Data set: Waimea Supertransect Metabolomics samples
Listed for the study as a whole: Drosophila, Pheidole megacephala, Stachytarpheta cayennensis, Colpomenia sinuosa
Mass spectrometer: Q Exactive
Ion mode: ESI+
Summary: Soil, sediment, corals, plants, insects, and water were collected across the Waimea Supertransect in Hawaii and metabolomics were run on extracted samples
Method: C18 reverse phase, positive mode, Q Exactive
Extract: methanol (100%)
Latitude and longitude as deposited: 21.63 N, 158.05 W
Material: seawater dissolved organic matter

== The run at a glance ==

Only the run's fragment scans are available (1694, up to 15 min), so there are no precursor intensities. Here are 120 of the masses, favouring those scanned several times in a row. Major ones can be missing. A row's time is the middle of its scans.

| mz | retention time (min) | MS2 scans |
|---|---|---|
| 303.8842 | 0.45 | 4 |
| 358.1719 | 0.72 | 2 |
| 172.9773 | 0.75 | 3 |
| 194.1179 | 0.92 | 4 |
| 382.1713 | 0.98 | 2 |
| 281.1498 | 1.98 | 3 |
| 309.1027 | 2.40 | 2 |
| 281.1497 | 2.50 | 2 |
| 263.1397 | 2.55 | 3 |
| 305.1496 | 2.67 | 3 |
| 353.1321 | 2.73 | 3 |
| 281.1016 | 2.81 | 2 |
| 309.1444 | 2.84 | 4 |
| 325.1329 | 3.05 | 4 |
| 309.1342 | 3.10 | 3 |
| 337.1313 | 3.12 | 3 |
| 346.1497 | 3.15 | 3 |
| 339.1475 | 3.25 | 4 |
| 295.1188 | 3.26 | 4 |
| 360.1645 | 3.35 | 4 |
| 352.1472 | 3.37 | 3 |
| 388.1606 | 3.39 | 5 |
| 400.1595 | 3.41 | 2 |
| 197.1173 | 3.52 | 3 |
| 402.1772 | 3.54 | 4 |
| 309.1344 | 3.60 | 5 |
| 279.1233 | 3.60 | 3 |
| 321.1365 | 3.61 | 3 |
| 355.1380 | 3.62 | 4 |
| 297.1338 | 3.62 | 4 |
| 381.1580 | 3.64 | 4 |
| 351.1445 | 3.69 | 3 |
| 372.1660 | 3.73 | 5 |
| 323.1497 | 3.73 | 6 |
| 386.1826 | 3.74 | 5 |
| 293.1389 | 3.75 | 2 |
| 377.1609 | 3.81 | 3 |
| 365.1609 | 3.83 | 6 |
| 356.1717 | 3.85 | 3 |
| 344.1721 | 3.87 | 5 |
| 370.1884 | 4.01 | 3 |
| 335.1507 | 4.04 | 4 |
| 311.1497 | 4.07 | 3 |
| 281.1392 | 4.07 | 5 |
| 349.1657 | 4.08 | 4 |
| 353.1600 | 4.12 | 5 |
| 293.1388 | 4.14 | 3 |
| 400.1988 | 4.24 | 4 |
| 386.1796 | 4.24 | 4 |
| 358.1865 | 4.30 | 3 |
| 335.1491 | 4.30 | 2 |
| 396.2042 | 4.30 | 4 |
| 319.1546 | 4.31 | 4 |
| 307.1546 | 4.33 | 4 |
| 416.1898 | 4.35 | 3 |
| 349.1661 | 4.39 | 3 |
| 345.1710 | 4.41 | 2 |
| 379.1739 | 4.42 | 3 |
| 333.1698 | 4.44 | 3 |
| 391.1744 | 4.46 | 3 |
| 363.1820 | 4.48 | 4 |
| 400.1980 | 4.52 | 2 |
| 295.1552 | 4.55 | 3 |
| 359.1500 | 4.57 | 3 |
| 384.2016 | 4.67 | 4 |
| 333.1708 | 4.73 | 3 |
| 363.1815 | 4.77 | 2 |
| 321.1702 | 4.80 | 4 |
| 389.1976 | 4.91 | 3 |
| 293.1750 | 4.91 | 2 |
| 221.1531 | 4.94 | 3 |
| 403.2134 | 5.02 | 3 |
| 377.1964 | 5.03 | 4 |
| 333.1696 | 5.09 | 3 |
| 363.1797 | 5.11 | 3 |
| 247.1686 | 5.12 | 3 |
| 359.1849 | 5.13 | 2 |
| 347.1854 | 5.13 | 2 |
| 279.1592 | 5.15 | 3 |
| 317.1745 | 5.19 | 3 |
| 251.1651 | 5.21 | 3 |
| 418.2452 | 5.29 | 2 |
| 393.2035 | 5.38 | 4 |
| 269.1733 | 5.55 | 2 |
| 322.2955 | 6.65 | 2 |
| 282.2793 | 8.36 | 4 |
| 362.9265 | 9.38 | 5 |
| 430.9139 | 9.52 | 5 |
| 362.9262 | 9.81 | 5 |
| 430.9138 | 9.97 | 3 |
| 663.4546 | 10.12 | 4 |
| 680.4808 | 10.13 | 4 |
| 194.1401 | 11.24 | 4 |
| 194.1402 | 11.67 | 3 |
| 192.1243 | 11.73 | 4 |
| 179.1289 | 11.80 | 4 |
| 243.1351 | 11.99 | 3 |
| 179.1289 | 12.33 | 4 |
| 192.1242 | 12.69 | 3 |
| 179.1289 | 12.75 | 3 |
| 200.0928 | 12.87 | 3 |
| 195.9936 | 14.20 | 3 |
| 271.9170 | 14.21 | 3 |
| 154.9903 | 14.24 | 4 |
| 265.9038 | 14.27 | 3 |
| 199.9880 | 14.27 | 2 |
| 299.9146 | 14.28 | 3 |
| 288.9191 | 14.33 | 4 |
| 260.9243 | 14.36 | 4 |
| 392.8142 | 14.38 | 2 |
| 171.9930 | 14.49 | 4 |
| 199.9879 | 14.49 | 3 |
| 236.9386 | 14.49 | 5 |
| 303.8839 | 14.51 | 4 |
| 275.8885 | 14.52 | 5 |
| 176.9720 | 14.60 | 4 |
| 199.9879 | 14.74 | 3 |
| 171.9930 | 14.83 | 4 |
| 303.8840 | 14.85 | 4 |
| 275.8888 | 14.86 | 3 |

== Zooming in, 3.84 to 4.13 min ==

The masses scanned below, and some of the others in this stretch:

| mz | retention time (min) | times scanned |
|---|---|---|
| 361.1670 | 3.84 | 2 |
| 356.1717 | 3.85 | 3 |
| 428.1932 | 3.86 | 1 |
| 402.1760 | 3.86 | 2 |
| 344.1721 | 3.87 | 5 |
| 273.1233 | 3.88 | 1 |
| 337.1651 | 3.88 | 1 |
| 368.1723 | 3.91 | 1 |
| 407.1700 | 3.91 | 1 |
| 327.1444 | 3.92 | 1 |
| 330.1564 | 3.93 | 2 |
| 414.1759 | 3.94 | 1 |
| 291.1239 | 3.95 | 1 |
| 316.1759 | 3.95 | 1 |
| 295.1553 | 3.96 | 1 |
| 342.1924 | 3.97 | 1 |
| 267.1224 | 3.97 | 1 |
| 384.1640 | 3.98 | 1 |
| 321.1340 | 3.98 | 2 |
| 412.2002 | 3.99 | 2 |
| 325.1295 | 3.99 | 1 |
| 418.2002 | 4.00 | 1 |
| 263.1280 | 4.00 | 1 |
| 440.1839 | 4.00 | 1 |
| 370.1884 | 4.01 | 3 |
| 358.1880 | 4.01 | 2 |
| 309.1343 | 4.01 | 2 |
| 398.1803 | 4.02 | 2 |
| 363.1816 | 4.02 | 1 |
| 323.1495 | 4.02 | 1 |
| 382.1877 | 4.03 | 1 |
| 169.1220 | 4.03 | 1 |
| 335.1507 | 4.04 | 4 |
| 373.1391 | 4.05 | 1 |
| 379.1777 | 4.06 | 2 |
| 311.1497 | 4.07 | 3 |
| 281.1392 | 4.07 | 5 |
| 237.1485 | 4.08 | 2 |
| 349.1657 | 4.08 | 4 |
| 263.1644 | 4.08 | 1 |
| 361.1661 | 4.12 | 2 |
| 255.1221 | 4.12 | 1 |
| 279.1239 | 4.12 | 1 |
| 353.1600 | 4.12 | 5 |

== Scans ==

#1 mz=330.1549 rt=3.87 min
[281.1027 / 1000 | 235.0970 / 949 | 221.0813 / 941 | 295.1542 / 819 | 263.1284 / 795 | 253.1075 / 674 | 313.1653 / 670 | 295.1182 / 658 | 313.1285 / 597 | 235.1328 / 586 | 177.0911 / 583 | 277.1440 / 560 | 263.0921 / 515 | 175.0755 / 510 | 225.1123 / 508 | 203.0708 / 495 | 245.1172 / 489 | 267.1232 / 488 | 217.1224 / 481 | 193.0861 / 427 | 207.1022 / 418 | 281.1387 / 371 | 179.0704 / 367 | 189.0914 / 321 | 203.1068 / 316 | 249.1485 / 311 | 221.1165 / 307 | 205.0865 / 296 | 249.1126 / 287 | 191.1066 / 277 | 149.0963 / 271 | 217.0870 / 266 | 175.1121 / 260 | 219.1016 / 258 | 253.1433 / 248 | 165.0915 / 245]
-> Reads as calcium adduct ion (CaC10H27N4O4Na+). Estimated probability 0.58.

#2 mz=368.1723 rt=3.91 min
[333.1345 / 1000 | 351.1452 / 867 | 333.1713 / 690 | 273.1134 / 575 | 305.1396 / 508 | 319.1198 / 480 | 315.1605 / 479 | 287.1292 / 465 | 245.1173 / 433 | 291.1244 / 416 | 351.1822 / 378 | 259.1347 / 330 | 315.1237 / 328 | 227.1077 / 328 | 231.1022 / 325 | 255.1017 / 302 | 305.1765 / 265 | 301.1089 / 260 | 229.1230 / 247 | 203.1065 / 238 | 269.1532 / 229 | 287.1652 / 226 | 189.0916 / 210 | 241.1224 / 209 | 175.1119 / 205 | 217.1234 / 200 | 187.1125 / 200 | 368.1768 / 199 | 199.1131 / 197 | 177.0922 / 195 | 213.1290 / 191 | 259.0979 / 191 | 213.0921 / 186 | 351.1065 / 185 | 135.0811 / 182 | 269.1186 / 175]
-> Reads as calcium adduct ion (CaC14H32O8+). Estimated probability 0.73.

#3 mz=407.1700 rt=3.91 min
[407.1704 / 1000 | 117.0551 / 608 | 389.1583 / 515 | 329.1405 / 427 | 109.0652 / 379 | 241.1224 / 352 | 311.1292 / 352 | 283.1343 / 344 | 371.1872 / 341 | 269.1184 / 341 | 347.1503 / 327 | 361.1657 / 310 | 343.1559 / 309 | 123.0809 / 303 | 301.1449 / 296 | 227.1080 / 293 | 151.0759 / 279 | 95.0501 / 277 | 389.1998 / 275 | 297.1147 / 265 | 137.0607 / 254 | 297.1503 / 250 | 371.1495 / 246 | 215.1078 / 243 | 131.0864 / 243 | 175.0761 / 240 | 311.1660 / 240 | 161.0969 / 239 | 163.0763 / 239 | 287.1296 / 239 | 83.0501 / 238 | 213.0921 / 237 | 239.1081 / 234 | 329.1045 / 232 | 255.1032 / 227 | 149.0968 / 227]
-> C21H27O8+; most likely C21H26O8 as [M+H]+. No structure assigned. Estimated probability 0.84.
Peaks: m/z 407.1704 precursor | m/z 371.1495 C21H23O6+ (loss of 2 H2O) | m/z 361.1657 C20H25O6+ (loss of CH2O2) | m/z 347.1503 C19H23O6+ (loss of C2H4O2) | m/z 343.1559 C20H23O5+ (loss of CH2O2 + H2O) | m/z 329.1405 C19H21O5+ (loss of C2H6O3) | m/z 329.1045 C18H17O6+ | m/z 311.1660 C20H23O3+ (loss of CH4O5) | m/z 311.1292 C19H19O4+ | m/z 301.1449 C18H21O4+ | m/z 297.1503 C19H21O3+ | m/z 297.1147 C18H17O4+ | m/z 287.1296 C17H19O4+ | m/z 283.1343 C18H19O3+ | m/z 269.1184 C17H17O3+ | m/z 255.1032 C16H15O3+ | m/z 241.1224 C16H17O2+ | m/z 239.1081 C16H15O2+ | m/z 227.1080 C15H15O2+ | m/z 215.1078 C14H15O2+ | m/z 213.0921 C14H13O2+ | m/z 175.0761 C11H11O2+ | m/z 163.0763 C10H11O2+ | m/z 161.0969 C11H13O+ | m/z 151.0759 C9H11O2+ | m/z 149.0968 C10H13O+ | m/z 137.0607 C8H9O2+ | m/z 131.0864 C10H11+ | m/z 123.0809 C8H11O+ | m/z 117.0551 C5H9O3+ | m/z 109.0652 C7H9O+ | m/z 95.0501 C6H7O+ | m/z 83.0501 C5H7O+

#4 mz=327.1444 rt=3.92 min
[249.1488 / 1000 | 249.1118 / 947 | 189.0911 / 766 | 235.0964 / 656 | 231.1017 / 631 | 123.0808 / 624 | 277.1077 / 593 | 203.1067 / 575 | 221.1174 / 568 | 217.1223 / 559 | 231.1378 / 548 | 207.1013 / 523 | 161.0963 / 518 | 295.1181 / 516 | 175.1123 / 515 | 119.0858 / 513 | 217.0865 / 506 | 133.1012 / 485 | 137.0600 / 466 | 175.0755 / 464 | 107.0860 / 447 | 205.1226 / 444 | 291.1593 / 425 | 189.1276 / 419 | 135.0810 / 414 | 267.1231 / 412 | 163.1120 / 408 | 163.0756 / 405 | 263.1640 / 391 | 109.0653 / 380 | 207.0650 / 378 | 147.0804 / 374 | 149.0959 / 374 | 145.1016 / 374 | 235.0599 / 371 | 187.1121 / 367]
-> C16H23O7+; most likely C16H22O7 as [M+H]+. No structure assigned. Estimated probability 0.92.
Peaks: m/z 295.1181 C15H19O6+ (loss of CH4O) | m/z 277.1077 C15H17O5+ | m/z 267.1231 C14H19O5+ (loss of C2H4O2) | m/z 249.1488 C15H21O3+ (loss of CH2O4) | m/z 249.1118 C14H17O4+ (loss of C2H6O3) | m/z 235.0964 C13H15O4+ (loss of C3H8O3) | m/z 231.1378 C15H19O2+ (loss of CH4O5) | m/z 231.1017 C14H15O3+ | m/z 221.1174 C13H17O3+ | m/z 217.1223 C14H17O2+ | m/z 217.0865 C13H13O3+ | m/z 207.1013 C12H15O3+ | m/z 207.0650 C11H11O4+ | m/z 205.1226 C13H17O2+ | m/z 203.1067 C13H15O2+ | m/z 189.1276 C13H17O+ | m/z 189.0911 C12H13O2+ | m/z 187.1121 C13H15O+ | m/z 175.1123 C12H15O+ | m/z 175.0755 C11H11O2+ | m/z 163.1120 C11H15O+ | m/z 163.0756 C10H11O2+ | m/z 161.0963 C11H13O+ | m/z 149.0959 C10H13O+ | m/z 147.0804 C10H11O+ | m/z 145.1016 C11H13+ | m/z 137.0600 C8H9O2+ | m/z 135.0810 C9H11O+ | m/z 133.1012 C10H13+ | m/z 123.0808 C8H11O+ | m/z 119.0858 C9H11+ | m/z 109.0653 C7H9O+ | m/z 107.0860 C8H11+

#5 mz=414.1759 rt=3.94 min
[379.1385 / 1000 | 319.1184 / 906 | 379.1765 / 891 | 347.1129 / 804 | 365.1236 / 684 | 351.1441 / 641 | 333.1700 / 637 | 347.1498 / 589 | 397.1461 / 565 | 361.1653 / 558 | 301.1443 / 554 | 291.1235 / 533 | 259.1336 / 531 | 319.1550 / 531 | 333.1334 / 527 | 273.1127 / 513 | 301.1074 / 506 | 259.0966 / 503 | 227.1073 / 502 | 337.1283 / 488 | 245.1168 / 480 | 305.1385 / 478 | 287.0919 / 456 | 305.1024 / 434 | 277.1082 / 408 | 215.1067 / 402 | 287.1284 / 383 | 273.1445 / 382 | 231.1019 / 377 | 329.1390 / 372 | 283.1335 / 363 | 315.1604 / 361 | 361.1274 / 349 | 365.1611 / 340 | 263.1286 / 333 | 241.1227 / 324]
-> C19H28NO9+; most likely C19H24O9 as [M+NH4]+. No structure assigned. Estimated probability 0.98.
Peaks: m/z 379.1385 C19H23O8+ (loss of H2O + NH3) | m/z 365.1236 C18H21O8+ | m/z 351.1441 C18H23O7+ (loss of CH5NO2) | m/z 347.1129 C18H19O7+ | m/z 337.1283 C17H21O7+ (loss of C2H7NO2) | m/z 333.1334 C18H21O6+ | m/z 319.1550 C18H23O5+ (loss of CH5NO4) | m/z 319.1184 C17H19O6+ | m/z 305.1385 C17H21O5+ | m/z 305.1024 C16H17O6+ | m/z 301.1443 C18H21O4+ | m/z 301.1074 C17H17O5+ | m/z 291.1235 C16H19O5+ | m/z 287.1284 C17H19O4+ | m/z 287.0919 C16H15O5+ | m/z 283.1335 C18H19O3+ | m/z 277.1082 C15H17O5+ | m/z 273.1127 C16H17O4+ | m/z 263.1286 C15H19O4+ | m/z 259.1336 C16H19O3+ | m/z 241.1227 C16H17O2+ | m/z 231.1019 C14H15O3+ | m/z 227.1073 C15H15O2+ | m/z 215.1067 C14H15O2+

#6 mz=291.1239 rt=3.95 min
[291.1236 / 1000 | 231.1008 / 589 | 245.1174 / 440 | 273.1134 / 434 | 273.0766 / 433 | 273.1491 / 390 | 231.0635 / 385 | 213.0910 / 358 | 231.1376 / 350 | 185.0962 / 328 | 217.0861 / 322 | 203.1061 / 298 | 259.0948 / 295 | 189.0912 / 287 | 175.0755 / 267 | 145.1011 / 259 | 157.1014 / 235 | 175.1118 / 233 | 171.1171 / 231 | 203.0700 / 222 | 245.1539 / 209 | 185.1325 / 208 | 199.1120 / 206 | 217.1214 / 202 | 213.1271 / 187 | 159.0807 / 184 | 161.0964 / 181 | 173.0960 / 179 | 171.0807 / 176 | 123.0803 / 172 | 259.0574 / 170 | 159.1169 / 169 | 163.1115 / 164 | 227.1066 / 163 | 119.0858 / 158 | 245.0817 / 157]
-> Ion formula C16H19O5+; adduct and structure open. Estimated probability 0.99.
Peaks: m/z 291.1236 precursor | m/z 273.1134 C16H17O4+ (loss of H2O) | m/z 245.1174 C15H17O3+ (loss of CH2O2) | m/z 245.0817 C14H13O4+ (loss of C2H6O) | m/z 227.1066 C15H15O2+ (loss of CH2O2 + H2O) | m/z 217.0861 C13H13O3+ (loss of C3H6O2) | m/z 213.1271 C15H17O+ (loss of CH2O4) | m/z 213.0910 C14H13O2+ (loss of C2H6O3) | m/z 203.0700 C12H11O3+ (loss of C4H8O2) | m/z 199.1120 C14H15O+ (loss of C2H4O4) | m/z 189.0912 C12H13O2+ | m/z 185.1325 C14H17+ | m/z 185.0962 C13H13O+ | m/z 175.1118 C12H15O+ | m/z 175.0755 C11H11O2+ | m/z 173.0960 C12H13O+ | m/z 171.1171 C13H15+ | m/z 171.0807 C12H11O+ | m/z 161.0964 C11H13O+ | m/z 159.1169 C12H15+ | m/z 159.0807 C11H11O+ | m/z 157.1014 C12H13+ | m/z 145.1011 C11H13+ | m/z 123.0803 C8H11O+ | m/z 119.0858 C9H11+

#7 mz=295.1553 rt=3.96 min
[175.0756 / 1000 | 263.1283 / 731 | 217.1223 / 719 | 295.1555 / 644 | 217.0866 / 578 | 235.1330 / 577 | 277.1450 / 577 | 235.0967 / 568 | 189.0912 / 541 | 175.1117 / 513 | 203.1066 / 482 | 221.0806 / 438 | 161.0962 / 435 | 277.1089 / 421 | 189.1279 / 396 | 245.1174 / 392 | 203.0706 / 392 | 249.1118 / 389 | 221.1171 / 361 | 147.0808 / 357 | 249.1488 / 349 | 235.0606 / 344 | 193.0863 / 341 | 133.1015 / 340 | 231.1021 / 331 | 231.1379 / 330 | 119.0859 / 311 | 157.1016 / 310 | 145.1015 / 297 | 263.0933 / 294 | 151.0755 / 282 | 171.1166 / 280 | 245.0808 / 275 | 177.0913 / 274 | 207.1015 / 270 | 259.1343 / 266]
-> C16H23O5+; most likely C16H22O5 as [M+H]+. No structure assigned. Estimated probability 0.84.
Peaks: m/z 295.1555 precursor | m/z 277.1450 C16H21O4+ (loss of H2O) | m/z 263.1283 C15H19O4+ (loss of CH4O) | m/z 259.1343 C16H19O3+ (loss of 2 H2O) | m/z 249.1488 C15H21O3+ (loss of CH2O2) | m/z 245.1174 C15H17O3+ | m/z 235.1330 C14H19O3+ (loss of C2H4O2) | m/z 235.0967 C13H15O4+ (loss of C3H8O) | m/z 231.1379 C15H19O2+ (loss of CH2O2 + H2O) | m/z 231.1021 C14H15O3+ | m/z 221.1171 C13H17O3+ (loss of C3H6O2) | m/z 221.0806 C12H13O4+ (loss of C4H10O) | m/z 217.1223 C14H17O2+ (loss of C2H6O3) | m/z 217.0866 C13H13O3+ | m/z 207.1015 C12H15O3+ (loss of C4H8O2) | m/z 203.1066 C13H15O2+ (loss of C3H8O3) | m/z 193.0863 C11H13O3+ | m/z 189.1279 C13H17O+ | m/z 189.0912 C12H13O2+ | m/z 177.0913 C11H13O2+ | m/z 175.1117 C12H15O+ | m/z 175.0756 C11H11O2+ | m/z 171.1166 C13H15+ | m/z 161.0962 C11H13O+ | m/z 157.1016 C12H13+ | m/z 151.0755 C9H11O2+ | m/z 147.0808 C10H11O+ | m/z 145.1015 C11H13+ | m/z 133.1015 C10H13+ | m/z 119.0859 C9H11+

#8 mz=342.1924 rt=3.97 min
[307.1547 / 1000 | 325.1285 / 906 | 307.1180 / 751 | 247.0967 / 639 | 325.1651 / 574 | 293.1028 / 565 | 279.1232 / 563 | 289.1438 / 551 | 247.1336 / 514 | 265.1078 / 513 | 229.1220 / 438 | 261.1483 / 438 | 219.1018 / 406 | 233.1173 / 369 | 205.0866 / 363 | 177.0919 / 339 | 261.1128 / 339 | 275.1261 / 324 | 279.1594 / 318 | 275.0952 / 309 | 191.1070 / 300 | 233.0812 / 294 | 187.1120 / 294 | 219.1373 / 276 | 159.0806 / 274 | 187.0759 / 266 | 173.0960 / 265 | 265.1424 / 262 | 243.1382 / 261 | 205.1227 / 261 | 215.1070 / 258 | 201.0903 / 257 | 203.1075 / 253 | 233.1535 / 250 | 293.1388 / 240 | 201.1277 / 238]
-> Reads as calcium adduct ion (CaC11H32N3O6+). Estimated probability 0.64.

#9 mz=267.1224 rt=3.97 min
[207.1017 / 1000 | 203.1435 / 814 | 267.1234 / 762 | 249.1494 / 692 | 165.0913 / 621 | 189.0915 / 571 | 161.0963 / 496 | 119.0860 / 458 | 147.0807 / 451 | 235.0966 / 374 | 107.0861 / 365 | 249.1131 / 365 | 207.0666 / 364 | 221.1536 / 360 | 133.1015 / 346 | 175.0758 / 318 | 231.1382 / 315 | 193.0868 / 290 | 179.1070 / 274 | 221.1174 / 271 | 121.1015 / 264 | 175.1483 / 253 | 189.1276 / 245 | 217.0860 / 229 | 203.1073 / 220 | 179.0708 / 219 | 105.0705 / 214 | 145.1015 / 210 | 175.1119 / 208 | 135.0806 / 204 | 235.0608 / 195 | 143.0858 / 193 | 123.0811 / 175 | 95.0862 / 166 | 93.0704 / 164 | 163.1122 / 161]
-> Best ion formula, uncertain: C14H19O5+. Estimated probability 0.79.
Peaks: m/z 267.1234 precursor | m/z 249.1131 C14H17O4+ (loss of H2O) | m/z 235.0966 C13H15O4+ (loss of CH4O) | m/z 221.1174 C13H17O3+ (loss of CH2O2) | m/z 217.0860 C13H13O3+ | m/z 207.1017 C12H15O3+ (loss of C2H4O2) | m/z 207.0666 C11H11O4+ (loss of C3H8O) | m/z 203.1073 C13H15O2+ (loss of CH2O2 + H2O) | m/z 193.0868 C11H13O3+ (loss of C3H6O2) | m/z 189.1276 C13H17O+ (loss of CH2O4) | m/z 189.0915 C12H13O2+ (loss of C2H6O3) | m/z 179.1070 C11H15O2+ (loss of C3H4O3) | m/z 179.0708 C10H11O3+ (loss of C4H8O2) | m/z 175.1119 C12H15O+ (loss of C2H4O4) | m/z 175.0758 C11H11O2+ (loss of C3H8O3) | m/z 165.0913 C10H13O2+ | m/z 163.1122 C11H15O+ | m/z 161.0963 C11H13O+ | m/z 147.0807 C10H11O+ | m/z 145.1015 C11H13+ | m/z 143.0858 C11H11+ | m/z 135.0806 C9H11O+ | m/z 133.1015 C10H13+ | m/z 123.0811 C8H11O+ | m/z 121.1015 C9H13+ | m/z 119.0860 C9H11+ | m/z 107.0861 C8H11+ | m/z 105.0705 C8H9+ | m/z 95.0862 C7H11+ | m/z 93.0704 C7H9+

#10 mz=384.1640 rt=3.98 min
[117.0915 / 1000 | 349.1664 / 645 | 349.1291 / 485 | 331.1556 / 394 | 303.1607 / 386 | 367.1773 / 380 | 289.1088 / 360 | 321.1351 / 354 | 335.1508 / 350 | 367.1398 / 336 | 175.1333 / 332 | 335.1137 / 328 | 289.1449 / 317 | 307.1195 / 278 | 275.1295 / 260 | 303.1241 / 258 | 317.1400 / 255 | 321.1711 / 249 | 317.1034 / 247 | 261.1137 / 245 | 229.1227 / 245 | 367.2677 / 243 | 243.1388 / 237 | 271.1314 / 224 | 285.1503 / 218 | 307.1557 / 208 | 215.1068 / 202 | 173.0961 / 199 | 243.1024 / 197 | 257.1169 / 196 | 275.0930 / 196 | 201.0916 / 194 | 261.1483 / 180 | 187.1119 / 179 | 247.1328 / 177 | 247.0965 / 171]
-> C18H26NO8+; most likely C18H22O8 as [M+NH4]+. No structure assigned. Estimated probability 0.96.
Peaks: m/z 367.1398 C18H23O8+ (loss of NH3) | m/z 349.1291 C18H21O7+ (loss of H2O + NH3) | m/z 335.1137 C17H19O7+ | m/z 321.1351 C17H21O6+ (loss of CH5NO2) | m/z 317.1034 C17H17O6+ | m/z 307.1557 C17H23O5+ (loss of CH3NO3) | m/z 307.1195 C16H19O6+ (loss of C2H7NO2) | m/z 303.1241 C17H19O5+ | m/z 289.1449 C17H21O4+ (loss of CH5NO4) | m/z 289.1088 C16H17O5+ | m/z 275.1295 C16H19O4+ | m/z 275.0930 C15H15O5+ | m/z 261.1483 C16H21O3+ | m/z 261.1137 C15H17O4+ | m/z 257.1169 C16H17O3+ | m/z 247.1328 C15H19O3+ | m/z 247.0965 C14H15O4+ | m/z 243.1388 C16H19O2+ | m/z 243.1024 C15H15O3+ | m/z 229.1227 C15H17O2+ | m/z 215.1068 C14H15O2+ | m/z 201.0916 C13H13O2+ | m/z 187.1119 C13H15O+ | m/z 175.1333 C9H19O3+ | m/z 173.0961 C12H13O+ | m/z 117.0915 C6H13O2+

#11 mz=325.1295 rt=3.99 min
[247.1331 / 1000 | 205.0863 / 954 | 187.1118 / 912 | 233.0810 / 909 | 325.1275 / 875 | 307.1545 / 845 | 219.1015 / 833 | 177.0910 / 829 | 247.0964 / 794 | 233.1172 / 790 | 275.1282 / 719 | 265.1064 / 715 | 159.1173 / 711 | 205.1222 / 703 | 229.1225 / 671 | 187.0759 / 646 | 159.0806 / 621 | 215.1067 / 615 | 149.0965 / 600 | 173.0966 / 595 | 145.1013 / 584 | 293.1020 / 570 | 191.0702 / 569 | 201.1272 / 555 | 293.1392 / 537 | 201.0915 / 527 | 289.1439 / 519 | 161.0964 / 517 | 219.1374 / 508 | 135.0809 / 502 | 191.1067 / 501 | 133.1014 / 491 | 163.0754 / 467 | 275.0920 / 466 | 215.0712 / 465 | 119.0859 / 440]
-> Best ion formula, uncertain: C16H21O7+. This scan alone may not settle the call. Estimated probability 0.72.
Peaks: m/z 325.1275 precursor | m/z 293.1020 C15H17O6+ (loss of CH4O) | m/z 275.0920 C15H15O5+ | m/z 247.1331 C15H19O3+ (loss of CH2O4) | m/z 247.0964 C14H15O4+ (loss of C2H6O3) | m/z 233.1172 C14H17O3+ (loss of C2H4O4) | m/z 233.0810 C13H13O4+ (loss of C3H8O3) | m/z 229.1225 C15H17O2+ (loss of CH4O5) | m/z 219.1015 C13H15O3+ | m/z 215.1067 C14H15O2+ | m/z 215.0712 C13H11O3+ | m/z 205.1222 C13H17O2+ | m/z 205.0863 C12H13O3+ | m/z 201.1272 C14H17O+ | m/z 201.0915 C13H13O2+ | m/z 191.1067 C12H15O2+ | m/z 191.0702 C11H11O3+ | m/z 187.1118 C13H15O+ | m/z 187.0759 C12H11O2+ | m/z 177.0910 C11H13O2+ | m/z 173.0966 C12H13O+ | m/z 163.0754 C10H11O2+ | m/z 161.0964 C11H13O+ | m/z 159.1173 C12H15+ | m/z 159.0806 C11H11O+ | m/z 149.0965 C10H13O+ | m/z 145.1013 C11H13+ | m/z 135.0809 C9H11O+ | m/z 133.1014 C10H13+ | m/z 119.0859 C9H11+

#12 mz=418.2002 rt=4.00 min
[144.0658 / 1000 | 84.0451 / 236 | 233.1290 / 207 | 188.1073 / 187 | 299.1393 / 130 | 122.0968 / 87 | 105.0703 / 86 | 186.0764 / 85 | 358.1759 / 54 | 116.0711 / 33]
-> Candidate ion formulas, none certain: C18H32N3O6S+ 0.12. By mass alone: 144.0658 C6H10NO3+, 122.0968 C8H12N+, 105.0703 C8H9+, 84.0451 C4H6NO+. Possible markers: 84.0451 (glutamate or glutamine fragment).

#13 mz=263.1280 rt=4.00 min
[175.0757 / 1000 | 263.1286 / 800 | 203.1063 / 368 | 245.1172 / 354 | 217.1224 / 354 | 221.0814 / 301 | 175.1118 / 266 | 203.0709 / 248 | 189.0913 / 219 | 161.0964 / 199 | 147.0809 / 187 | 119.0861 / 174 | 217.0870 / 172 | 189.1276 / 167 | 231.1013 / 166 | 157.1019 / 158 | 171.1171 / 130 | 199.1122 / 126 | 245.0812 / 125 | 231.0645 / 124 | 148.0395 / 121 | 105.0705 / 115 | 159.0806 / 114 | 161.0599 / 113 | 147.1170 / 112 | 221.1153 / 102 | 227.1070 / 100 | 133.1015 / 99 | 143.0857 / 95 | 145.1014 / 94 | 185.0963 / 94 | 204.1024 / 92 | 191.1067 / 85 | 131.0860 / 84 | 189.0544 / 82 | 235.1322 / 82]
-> Ion formula C15H19O4+; adduct and structure open. Estimated probability 1.00.
Peaks: m/z 263.1286 precursor | m/z 245.1172 C15H17O3+ (loss of H2O) | m/z 231.1013 C14H15O3+ (loss of CH4O) | m/z 227.1070 C15H15O2+ (loss of 2 H2O) | m/z 221.0814 C12H13O4+ (loss of C3H6) | m/z 217.1224 C14H17O2+ (loss of CH2O2) | m/z 217.0870 C13H13O3+ (loss of C2H6O) | m/z 203.0709 C12H11O3+ (loss of C3H8O) | m/z 199.1122 C14H15O+ (loss of CH2O2 + H2O) | m/z 191.1067 C12H15O2+ (loss of C3H4O2) | m/z 189.1276 C13H17O+ (loss of C2H2O3) | m/z 189.0913 C12H13O2+ (loss of C3H6O2) | m/z 189.0544 C11H9O3+ (loss of C4H10O) | m/z 185.0963 C13H13O+ (loss of C2H6O3) | m/z 175.1118 C12H15O+ (loss of C3H4O3) | m/z 175.0757 C11H11O2+ (loss of C4H8O2) | m/z 171.1171 C13H15+ (loss of C2H4O4) | m/z 161.0964 C11H13O+ | m/z 161.0599 C10H9O2+ | m/z 159.0806 C11H11O+ | m/z 157.1019 C12H13+ | m/z 147.1170 C11H15+ | m/z 147.0809 C10H11O+ | m/z 145.1014 C11H13+ | m/z 143.0857 C11H11+ | m/z 133.1015 C10H13+ | m/z 131.0860 C10H11+ | m/z 119.0861 C9H11+ | m/z 105.0705 C8H9+

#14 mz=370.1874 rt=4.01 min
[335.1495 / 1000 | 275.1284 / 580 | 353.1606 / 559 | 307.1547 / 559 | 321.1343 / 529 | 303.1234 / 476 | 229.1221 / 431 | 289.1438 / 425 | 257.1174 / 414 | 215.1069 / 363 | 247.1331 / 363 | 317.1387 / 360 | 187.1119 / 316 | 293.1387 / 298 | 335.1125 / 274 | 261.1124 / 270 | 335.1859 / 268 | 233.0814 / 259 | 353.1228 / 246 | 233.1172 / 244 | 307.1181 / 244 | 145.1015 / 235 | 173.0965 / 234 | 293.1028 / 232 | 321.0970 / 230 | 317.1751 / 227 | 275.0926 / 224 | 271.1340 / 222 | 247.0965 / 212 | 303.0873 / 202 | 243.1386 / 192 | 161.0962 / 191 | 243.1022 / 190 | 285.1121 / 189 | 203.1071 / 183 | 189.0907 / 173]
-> C18H28NO7+; most likely C18H24O7 as [M+NH4]+. No structure assigned. Estimated probability 0.99.
Peaks: m/z 353.1606 C18H25O7+ (loss of NH3) | m/z 335.1495 C18H23O6+ (loss of H2O + NH3) | m/z 321.1343 C17H21O6+ | m/z 317.1387 C18H21O5+ (loss of 2 H2O + NH3) | m/z 307.1547 C17H23O5+ (loss of CH5NO2) | m/z 307.1181 C16H19O6+ | m/z 303.1234 C17H19O5+ | m/z 293.1387 C16H21O5+ (loss of C2H7NO2) | m/z 293.1028 C15H17O6+ | m/z 289.1438 C17H21O4+ | m/z 285.1121 C17H17O4+ | m/z 275.1284 C16H19O4+ | m/z 275.0926 C15H15O5+ | m/z 271.1340 C17H19O3+ | m/z 261.1124 C15H17O4+ | m/z 257.1174 C16H17O3+ | m/z 247.1331 C15H19O3+ | m/z 243.1386 C16H19O2+ | m/z 243.1022 C15H15O3+ | m/z 233.1172 C14H17O3+ | m/z 229.1221 C15H17O2+ | m/z 203.1071 C13H15O2+ | m/z 187.1119 C13H15O+ | m/z 173.0965 C12H13O+ | m/z 161.0962 C11H13O+ | m/z 145.1015 C11H13+

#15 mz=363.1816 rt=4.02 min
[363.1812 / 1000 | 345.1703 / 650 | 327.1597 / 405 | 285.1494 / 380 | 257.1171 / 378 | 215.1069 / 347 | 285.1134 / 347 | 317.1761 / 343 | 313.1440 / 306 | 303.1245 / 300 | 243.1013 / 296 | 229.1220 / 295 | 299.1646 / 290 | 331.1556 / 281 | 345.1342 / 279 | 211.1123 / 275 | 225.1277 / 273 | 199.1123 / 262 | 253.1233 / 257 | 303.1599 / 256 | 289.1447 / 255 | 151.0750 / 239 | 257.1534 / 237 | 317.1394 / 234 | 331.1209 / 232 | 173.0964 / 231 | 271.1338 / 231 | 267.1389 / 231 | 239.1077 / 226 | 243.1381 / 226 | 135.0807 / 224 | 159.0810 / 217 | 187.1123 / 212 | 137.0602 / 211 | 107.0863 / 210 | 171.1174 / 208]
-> C20H27O6+; most likely C20H26O6 as [M+H]+. No structure assigned. Estimated probability 0.72.
Peaks: m/z 363.1812 precursor | m/z 345.1703 C20H25O5+ (loss of H2O) | m/z 331.1556 C19H23O5+ (loss of CH4O) | m/z 327.1597 C20H23O4+ (loss of 2 H2O) | m/z 317.1761 C19H25O4+ (loss of CH2O2) | m/z 317.1394 C18H21O5+ (loss of C2H6O) | m/z 313.1440 C19H21O4+ | m/z 303.1599 C18H23O4+ (loss of C2H4O2) | m/z 303.1245 C17H19O5+ (loss of C3H8O) | m/z 299.1646 C19H23O3+ (loss of CH2O2 + H2O) | m/z 289.1447 C17H21O4+ (loss of C3H6O2) | m/z 285.1494 C18H21O3+ (loss of C2H6O3) | m/z 285.1134 C17H17O4+ | m/z 271.1338 C17H19O3+ (loss of C3H8O3) | m/z 267.1389 C18H19O2+ | m/z 257.1534 C17H21O2+ | m/z 257.1171 C16H17O3+ | m/z 253.1233 C17H17O2+ | m/z 243.1381 C16H19O2+ | m/z 243.1013 C15H15O3+ | m/z 229.1220 C15H17O2+ | m/z 225.1277 C16H17O+ | m/z 215.1069 C14H15O2+ | m/z 211.1123 C15H15O+ | m/z 199.1123 C14H15O+ | m/z 187.1123 C13H15O+ | m/z 173.0964 C12H13O+ | m/z 171.1174 C13H15+ | m/z 159.0810 C11H11O+ | m/z 137.0602 C8H9O2+ | m/z 135.0807 C9H11O+ | m/z 107.0863 C8H11+

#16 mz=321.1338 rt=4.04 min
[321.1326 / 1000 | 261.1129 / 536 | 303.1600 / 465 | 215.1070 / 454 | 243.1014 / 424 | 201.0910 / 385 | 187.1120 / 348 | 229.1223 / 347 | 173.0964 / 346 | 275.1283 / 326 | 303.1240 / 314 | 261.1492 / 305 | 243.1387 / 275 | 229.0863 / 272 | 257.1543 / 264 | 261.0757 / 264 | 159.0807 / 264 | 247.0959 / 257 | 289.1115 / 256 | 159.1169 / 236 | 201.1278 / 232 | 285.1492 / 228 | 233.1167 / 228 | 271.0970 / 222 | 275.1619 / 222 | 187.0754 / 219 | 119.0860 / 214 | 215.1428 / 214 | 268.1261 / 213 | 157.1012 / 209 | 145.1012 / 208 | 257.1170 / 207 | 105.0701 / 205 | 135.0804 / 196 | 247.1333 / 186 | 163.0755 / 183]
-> Ion formula C17H21O6+; adduct and structure open. This scan alone may not settle the call. Estimated probability 0.98.
Peaks: m/z 321.1326 precursor | m/z 303.1240 C17H19O5+ (loss of H2O) | m/z 275.1283 C16H19O4+ (loss of CH2O2) | m/z 271.0970 C16H15O4+ | m/z 261.1129 C15H17O4+ (loss of C2H4O2) | m/z 261.0757 C14H13O5+ (loss of C3H8O) | m/z 257.1170 C16H17O3+ (loss of CH2O2 + H2O) | m/z 247.1333 C15H19O3+ (loss of C2H2O3) | m/z 243.1387 C16H19O2+ (loss of CH2O4) | m/z 243.1014 C15H15O3+ (loss of C2H6O3) | m/z 229.1223 C15H17O2+ (loss of C2H4O4) | m/z 229.0863 C14H13O3+ (loss of C3H8O3) | m/z 215.1428 C15H19O+ | m/z 215.1070 C14H15O2+ | m/z 201.1278 C14H17O+ | m/z 201.0910 C13H13O2+ | m/z 187.1120 C13H15O+ | m/z 187.0754 C12H11O2+ | m/z 173.0964 C12H13O+ | m/z 163.0755 C10H11O2+ | m/z 159.1169 C12H15+ | m/z 159.0807 C11H11O+ | m/z 157.1012 C12H13+ | m/z 145.1012 C11H13+ | m/z 135.0804 C9H11O+ | m/z 119.0860 C9H11+ | m/z 105.0701 C8H9+

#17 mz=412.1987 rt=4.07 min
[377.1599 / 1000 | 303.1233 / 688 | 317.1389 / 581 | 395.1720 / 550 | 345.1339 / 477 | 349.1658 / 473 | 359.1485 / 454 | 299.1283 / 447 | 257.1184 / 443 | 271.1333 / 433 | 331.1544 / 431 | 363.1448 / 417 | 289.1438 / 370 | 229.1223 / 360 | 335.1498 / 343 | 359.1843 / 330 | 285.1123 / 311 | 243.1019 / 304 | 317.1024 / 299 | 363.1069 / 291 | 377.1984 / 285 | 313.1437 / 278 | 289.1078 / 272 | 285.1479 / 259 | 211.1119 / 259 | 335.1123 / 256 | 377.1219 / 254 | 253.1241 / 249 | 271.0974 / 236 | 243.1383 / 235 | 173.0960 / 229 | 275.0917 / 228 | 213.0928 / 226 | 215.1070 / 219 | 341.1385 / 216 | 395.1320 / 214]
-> C20H30NO8+; most likely C20H26O8 as [M+NH4]+. No structure assigned. Estimated probability 0.97.
Peaks: m/z 395.1720 C20H27O8+ (loss of NH3) | m/z 377.1599 C20H25O7+ (loss of H2O + NH3) | m/z 363.1448 C19H23O7+ | m/z 359.1485 C20H23O6+ (loss of 2 H2O + NH3) | m/z 349.1658 C19H25O6+ (loss of CH5NO2) | m/z 345.1339 C19H21O6+ | m/z 341.1385 C20H21O5+ | m/z 335.1498 C18H23O6+ (loss of C2H7NO2) | m/z 335.1123 C17H19O7+ | m/z 331.1544 C19H23O5+ | m/z 317.1389 C18H21O5+ | m/z 317.1024 C17H17O6+ | m/z 313.1437 C19H21O4+ | m/z 303.1233 C17H19O5+ | m/z 299.1283 C18H19O4+ | m/z 289.1438 C17H21O4+ | m/z 285.1123 C17H17O4+ | m/z 271.1333 C17H19O3+ | m/z 253.1241 C17H17O2+ | m/z 243.1383 C16H19O2+ | m/z 229.1223 C15H17O2+ | m/z 215.1070 C14H15O2+ | m/z 213.0928 C14H13O2+ | m/z 211.1119 C15H15O+ | m/z 173.0960 C12H13O+

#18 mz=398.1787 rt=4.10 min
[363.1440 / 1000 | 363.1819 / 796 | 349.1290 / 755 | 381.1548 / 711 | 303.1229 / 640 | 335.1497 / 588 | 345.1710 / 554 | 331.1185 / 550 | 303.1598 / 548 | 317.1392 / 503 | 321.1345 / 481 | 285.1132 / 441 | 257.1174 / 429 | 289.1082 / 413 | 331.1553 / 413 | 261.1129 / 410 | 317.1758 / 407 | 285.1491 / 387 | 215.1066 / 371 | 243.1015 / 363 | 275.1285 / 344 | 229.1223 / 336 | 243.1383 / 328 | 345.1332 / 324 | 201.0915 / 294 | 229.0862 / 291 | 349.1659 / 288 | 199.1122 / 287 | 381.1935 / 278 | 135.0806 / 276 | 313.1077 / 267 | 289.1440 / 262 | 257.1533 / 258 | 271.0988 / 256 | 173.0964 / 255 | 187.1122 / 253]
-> C19H28NO8+; most likely C19H24O8 as [M+NH4]+. No structure assigned. This scan alone may not settle the call. Estimated probability 0.78.
Peaks: m/z 381.1548 C19H25O8+ (loss of NH3) | m/z 363.1440 C19H23O7+ (loss of H2O + NH3) | m/z 349.1290 C18H21O7+ | m/z 345.1332 C19H21O6+ (loss of 2 H2O + NH3) | m/z 335.1497 C18H23O6+ (loss of CH5NO2) | m/z 331.1185 C18H19O6+ | m/z 321.1345 C17H21O6+ (loss of C2H7NO2) | m/z 317.1392 C18H21O5+ | m/z 313.1077 C18H17O5+ | m/z 303.1598 C18H23O4+ (loss of CH5NO4) | m/z 303.1229 C17H19O5+ | m/z 289.1440 C17H21O4+ | m/z 289.1082 C16H17O5+ | m/z 285.1491 C18H21O3+ | m/z 285.1132 C17H17O4+ | m/z 275.1285 C16H19O4+ | m/z 271.0988 C16H15O4+ | m/z 261.1129 C15H17O4+ | m/z 257.1533 C17H21O2+ | m/z 257.1174 C16H17O3+ | m/z 243.1383 C16H19O2+ | m/z 229.1223 C15H17O2+ | m/z 215.1066 C14H15O2+ | m/z 201.0915 C13H13O2+ | m/z 199.1122 C14H15O+ | m/z 187.1122 C13H15O+ | m/z 173.0964 C12H13O+ | m/z 135.0806 C9H11O+

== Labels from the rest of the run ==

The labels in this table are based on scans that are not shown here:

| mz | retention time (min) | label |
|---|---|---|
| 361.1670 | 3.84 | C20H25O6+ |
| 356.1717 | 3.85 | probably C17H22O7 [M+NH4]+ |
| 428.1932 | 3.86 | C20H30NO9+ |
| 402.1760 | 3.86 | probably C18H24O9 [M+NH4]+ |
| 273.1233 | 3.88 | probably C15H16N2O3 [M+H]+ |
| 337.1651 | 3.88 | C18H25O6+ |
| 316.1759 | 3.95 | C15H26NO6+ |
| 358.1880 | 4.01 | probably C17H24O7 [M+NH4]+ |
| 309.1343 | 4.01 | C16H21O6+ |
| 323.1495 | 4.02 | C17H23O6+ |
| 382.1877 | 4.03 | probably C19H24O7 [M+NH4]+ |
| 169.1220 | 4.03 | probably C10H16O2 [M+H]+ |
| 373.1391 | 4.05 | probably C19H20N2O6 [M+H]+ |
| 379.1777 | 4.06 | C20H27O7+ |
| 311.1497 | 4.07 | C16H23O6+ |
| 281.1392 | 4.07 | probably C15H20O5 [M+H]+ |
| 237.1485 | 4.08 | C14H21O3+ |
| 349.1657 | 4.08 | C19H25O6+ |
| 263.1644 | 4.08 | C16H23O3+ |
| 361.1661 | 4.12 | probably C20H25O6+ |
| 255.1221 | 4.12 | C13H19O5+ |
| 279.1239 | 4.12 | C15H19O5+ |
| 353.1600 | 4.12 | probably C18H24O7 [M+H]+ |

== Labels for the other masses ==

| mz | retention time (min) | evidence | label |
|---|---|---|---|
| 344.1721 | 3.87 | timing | probably [M+NH4]+ of the molecule that gives 327.1444 (C16H22O7) |
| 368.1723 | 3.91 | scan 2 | probably a calcium adduct ion |
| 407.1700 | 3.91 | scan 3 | probably C21H26O8 [M+H]+ |
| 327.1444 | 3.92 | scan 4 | probably C16H22O7 [M+H]+ |
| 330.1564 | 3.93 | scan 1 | probably a calcium adduct ion |
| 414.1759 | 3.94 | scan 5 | probably C19H24O9 [M+NH4]+ |
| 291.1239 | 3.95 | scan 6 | C16H19O5+ |
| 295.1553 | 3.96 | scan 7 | probably C16H22O5 [M+H]+ |
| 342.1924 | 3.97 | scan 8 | probably a calcium adduct ion |
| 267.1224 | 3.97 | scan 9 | tentatively C14H19O5+ |
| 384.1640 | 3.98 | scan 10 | probably C18H22O8 [M+NH4]+ |
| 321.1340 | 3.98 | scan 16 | probably C17H21O6+ |
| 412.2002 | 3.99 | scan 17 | probably C20H26O8 [M+NH4]+ |
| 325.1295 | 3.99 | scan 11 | tentatively C16H21O7+ |
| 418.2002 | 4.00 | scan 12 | unlabelled |
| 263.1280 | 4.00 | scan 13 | C15H19O4+ |
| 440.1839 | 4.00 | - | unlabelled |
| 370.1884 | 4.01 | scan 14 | probably C18H24O7 [M+NH4]+ |
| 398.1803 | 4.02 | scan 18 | probably C19H24O8 [M+NH4]+ |
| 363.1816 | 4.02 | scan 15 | probably C20H26O6 [M+H]+ |
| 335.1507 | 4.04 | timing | probably [M+H-H2O]+ of the molecule that gives 370.1884 (C18H24O7) |

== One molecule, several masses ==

- At 3.92 min, 2 masses probably come from one molecule, C16H22O7: 327.1444 [M+H]+ and 344.1721 [M+NH4]+.
- At 4.01 min, 2 masses probably come from one molecule, C18H24O7: 370.1884 [M+NH4]+ and 335.1507 [M+H-H2O]+.